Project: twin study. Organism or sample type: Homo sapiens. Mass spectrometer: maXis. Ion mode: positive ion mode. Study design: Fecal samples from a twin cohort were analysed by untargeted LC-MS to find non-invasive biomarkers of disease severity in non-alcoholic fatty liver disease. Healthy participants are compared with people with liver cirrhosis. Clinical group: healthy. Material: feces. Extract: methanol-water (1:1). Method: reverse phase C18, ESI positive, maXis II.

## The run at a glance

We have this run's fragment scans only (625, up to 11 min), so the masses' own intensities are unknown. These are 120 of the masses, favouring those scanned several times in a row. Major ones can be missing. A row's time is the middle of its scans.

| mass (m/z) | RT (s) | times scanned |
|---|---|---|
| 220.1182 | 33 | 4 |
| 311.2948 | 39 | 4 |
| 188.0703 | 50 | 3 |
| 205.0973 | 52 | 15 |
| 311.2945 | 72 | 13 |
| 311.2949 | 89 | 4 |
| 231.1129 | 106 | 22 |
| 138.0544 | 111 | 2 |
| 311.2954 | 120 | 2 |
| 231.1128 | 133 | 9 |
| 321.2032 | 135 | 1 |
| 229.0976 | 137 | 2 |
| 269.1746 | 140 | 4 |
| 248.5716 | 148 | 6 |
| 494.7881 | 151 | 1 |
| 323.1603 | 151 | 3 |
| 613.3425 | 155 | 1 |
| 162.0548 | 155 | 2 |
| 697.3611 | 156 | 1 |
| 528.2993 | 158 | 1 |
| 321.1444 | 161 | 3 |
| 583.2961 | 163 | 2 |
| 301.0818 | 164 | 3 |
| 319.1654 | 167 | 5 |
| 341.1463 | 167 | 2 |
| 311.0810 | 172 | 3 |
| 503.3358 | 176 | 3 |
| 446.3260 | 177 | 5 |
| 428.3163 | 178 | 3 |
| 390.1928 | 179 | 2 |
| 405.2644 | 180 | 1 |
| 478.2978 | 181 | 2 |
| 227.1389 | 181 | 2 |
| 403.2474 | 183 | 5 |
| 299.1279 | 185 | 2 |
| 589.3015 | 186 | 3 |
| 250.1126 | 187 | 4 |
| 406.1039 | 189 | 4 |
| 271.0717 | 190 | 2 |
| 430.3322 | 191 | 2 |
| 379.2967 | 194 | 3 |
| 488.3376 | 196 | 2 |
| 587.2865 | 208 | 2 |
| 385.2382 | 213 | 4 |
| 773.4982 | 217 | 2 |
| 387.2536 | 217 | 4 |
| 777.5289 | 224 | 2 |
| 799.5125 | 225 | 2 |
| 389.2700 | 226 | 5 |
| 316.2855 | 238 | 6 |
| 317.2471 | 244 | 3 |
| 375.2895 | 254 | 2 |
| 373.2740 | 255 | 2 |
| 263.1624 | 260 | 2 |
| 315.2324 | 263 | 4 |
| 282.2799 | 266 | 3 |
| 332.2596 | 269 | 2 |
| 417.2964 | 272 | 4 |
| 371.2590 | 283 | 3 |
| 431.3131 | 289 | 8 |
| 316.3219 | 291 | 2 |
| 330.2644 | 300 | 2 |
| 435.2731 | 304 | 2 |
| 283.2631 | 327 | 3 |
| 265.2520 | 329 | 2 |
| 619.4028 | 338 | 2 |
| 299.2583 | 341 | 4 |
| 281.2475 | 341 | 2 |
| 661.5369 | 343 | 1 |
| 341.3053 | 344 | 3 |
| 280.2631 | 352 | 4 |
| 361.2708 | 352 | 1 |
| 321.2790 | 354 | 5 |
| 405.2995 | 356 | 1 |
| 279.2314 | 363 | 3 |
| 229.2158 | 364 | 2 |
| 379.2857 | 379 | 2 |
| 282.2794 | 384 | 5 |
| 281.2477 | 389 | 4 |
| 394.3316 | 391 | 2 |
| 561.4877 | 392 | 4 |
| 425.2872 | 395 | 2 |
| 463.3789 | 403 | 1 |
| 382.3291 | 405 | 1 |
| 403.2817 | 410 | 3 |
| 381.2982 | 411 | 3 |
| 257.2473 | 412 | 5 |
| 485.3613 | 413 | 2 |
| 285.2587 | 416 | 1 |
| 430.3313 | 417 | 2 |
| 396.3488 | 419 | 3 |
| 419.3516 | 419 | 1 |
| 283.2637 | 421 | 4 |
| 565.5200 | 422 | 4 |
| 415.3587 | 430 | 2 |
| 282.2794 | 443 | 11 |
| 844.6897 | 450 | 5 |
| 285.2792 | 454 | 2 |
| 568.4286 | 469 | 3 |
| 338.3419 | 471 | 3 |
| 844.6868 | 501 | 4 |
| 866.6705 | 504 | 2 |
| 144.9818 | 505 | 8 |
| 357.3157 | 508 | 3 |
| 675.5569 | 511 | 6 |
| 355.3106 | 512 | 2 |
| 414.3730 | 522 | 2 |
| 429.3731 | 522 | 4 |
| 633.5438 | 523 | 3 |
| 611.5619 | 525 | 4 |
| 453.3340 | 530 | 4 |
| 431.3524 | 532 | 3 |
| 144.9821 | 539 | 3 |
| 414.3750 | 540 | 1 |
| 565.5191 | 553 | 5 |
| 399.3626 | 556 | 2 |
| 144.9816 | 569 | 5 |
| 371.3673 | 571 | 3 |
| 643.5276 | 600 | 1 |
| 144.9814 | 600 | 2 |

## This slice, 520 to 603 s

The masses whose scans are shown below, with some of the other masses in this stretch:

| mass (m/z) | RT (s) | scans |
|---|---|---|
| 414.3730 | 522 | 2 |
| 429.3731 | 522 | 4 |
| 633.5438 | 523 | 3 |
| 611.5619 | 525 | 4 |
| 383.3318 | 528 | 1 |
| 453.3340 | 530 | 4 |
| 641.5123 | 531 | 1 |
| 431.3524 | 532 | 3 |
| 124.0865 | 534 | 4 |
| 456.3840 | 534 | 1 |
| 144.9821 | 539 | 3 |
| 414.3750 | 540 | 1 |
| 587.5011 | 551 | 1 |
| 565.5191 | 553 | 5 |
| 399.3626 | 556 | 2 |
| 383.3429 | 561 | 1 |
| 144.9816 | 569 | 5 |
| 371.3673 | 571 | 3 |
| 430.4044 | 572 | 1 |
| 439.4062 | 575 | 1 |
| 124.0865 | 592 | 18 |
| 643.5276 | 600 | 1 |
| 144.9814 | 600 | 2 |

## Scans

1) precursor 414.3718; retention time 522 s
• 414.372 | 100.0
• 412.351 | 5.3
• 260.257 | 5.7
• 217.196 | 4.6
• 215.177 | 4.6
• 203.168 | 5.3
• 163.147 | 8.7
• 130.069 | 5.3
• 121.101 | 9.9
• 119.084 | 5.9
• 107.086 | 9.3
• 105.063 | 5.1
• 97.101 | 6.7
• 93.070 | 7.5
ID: Best ion formula, uncertain: C28H48NO+. A better scan would help confirm this.

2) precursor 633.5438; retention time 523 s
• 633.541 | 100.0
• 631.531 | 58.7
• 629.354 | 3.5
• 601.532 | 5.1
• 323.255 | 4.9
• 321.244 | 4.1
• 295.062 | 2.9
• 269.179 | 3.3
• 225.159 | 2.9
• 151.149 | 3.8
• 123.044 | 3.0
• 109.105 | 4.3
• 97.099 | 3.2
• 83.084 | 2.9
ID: Best ion formula, uncertain: C38H74NaO5+. A better scan would help confirm this.

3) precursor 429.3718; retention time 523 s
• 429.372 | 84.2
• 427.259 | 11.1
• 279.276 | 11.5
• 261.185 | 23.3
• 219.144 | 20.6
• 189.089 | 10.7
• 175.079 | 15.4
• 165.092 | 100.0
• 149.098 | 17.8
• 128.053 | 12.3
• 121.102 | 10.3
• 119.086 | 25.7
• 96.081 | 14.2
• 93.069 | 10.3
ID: Best ion formula, uncertain: C29H49O2+. A better scan would help confirm this.

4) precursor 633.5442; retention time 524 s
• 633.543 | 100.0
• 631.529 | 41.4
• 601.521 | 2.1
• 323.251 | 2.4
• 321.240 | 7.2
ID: Best ion formula, uncertain: C38H74NaO5+. Another ion of the same compound would help confirm this.

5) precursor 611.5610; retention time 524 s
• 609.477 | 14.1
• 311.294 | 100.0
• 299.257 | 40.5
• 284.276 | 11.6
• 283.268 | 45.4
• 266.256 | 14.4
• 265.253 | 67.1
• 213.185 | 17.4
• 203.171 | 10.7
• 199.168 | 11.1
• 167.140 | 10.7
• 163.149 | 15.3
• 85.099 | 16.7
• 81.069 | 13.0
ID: Best ion formula, uncertain: C38H75O5+. Estimated probability 0.84.
Peak formulas, by exact mass: 311.294: C20H39O2+ | 299.257: C18H35O3+ | 265.253: C18H33O+ | 213.185: C13H25O2+ | 199.168: C12H23O2+ | 81.069: C6H9+

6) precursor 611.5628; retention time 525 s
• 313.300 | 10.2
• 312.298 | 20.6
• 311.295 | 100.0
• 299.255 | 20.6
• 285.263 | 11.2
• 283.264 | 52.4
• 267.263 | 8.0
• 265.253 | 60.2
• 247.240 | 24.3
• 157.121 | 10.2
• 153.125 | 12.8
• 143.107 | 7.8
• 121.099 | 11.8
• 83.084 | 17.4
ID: Best ion formula, uncertain: C38H75O5+. A better scan would help confirm this. Estimated probability 0.83.
Peak formulas, by exact mass: 311.295: C20H39O2+ | 265.253: C18H33O+ | 247.240: C18H31+ | 157.121: C9H17O2+ | 143.107: C8H15O2+ | 83.084: C6H11+

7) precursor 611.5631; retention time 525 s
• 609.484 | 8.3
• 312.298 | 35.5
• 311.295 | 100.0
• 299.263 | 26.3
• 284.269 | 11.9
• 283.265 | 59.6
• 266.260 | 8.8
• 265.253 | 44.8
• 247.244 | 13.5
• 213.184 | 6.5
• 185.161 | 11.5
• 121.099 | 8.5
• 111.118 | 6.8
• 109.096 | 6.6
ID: Best ion formula, uncertain: C38H75O5+. A better scan would help confirm this.

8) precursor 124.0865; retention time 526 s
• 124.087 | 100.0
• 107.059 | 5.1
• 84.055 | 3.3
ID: Composition C6H10N3+; not identified further. A better scan would help confirm this.

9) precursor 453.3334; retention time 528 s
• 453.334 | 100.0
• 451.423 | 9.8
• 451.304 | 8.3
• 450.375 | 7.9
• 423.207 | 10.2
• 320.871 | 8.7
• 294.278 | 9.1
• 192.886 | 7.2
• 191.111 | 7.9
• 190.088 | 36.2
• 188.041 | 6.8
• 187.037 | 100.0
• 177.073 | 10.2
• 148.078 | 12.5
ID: Best ion formula, uncertain: C30H45O3+. A better scan would help confirm this. Much of the strong signal is not assigned to this ion.

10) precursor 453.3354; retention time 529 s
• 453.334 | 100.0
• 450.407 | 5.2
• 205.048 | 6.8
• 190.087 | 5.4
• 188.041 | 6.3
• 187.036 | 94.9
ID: Best ion formula, uncertain: C30H45O3+. A better scan would help confirm this.

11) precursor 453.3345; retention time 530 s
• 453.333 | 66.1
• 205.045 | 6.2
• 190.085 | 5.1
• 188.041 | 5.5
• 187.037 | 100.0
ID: Best ion formula, uncertain: C30H45O3+. A better scan would help confirm this. Much of the strong signal is not assigned to this ion.

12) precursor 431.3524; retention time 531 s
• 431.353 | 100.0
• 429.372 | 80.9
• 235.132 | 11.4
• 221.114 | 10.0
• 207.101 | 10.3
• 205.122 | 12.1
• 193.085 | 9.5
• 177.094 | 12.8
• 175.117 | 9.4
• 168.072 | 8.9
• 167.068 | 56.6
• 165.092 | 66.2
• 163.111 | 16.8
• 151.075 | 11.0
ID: Composition C28H47O3+; not identified further. A better scan would help confirm this.

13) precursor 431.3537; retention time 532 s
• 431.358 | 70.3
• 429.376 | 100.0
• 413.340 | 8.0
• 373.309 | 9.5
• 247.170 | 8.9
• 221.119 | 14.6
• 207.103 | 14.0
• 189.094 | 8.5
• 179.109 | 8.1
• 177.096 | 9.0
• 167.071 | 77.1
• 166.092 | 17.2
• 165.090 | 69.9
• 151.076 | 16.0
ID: Small ions: 151.076 C9H11O2+.

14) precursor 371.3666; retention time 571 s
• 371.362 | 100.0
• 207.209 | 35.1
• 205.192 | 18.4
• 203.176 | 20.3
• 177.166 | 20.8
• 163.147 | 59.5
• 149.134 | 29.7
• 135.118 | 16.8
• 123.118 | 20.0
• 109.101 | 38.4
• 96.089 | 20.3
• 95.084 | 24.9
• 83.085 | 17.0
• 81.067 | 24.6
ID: Small ions: 163.147 C12H19+, 109.101 C8H13+, 83.085 C6H11+. Candidate ion formulas, none certain: C27H47+, score 0.18.

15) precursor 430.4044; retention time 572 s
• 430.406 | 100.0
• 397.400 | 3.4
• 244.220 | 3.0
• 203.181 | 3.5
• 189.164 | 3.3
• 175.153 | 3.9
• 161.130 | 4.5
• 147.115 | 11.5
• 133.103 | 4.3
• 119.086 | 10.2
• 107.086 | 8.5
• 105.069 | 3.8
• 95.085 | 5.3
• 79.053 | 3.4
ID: Best ion formula, uncertain: C29H52NO+.

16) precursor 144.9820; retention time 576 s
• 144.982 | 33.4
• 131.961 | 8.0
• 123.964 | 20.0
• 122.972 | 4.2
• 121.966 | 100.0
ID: Likely inorganic or metal-containing ion. Estimated probability 0.80.

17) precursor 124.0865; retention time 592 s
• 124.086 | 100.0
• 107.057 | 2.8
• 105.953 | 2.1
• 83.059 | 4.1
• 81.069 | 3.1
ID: Composition C6H10N3+; not identified further.

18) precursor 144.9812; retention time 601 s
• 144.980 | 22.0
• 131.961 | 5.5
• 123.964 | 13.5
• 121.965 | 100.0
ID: Likely inorganic or metal-containing ion. Estimated probability 0.80.

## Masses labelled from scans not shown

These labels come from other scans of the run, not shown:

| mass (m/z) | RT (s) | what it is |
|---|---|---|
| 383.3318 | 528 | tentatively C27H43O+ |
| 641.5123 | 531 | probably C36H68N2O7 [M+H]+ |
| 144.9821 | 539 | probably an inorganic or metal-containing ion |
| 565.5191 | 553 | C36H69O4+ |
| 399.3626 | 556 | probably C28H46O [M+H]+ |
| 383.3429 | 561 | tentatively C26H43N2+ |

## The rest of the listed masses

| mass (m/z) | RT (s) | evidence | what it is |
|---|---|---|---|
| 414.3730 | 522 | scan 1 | tentatively C28H48NO+ |
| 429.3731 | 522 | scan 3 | tentatively C29H49O2+ |
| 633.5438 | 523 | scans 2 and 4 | tentatively C38H74NaO5+ |
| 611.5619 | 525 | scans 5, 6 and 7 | tentatively C38H75O5+ |
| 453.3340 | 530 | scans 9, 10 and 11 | tentatively C30H45O3+ (the spectrum may be mixed) |
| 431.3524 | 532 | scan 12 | probably C28H47O3+ |
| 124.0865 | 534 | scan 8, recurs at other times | probably C6H10N3+ (perhaps background, or a peak's tail) |
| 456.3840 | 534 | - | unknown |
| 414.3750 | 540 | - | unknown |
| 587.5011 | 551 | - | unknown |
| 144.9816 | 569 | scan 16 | probably an inorganic or metal-containing ion |
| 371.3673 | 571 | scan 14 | unknown |
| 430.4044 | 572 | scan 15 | tentatively C29H52NO+ |
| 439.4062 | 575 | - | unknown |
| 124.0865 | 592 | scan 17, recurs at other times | probably C6H10N3+ (perhaps background, or a peak's tail) |
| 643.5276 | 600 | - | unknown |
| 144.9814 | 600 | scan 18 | probably an inorganic or metal-containing ion |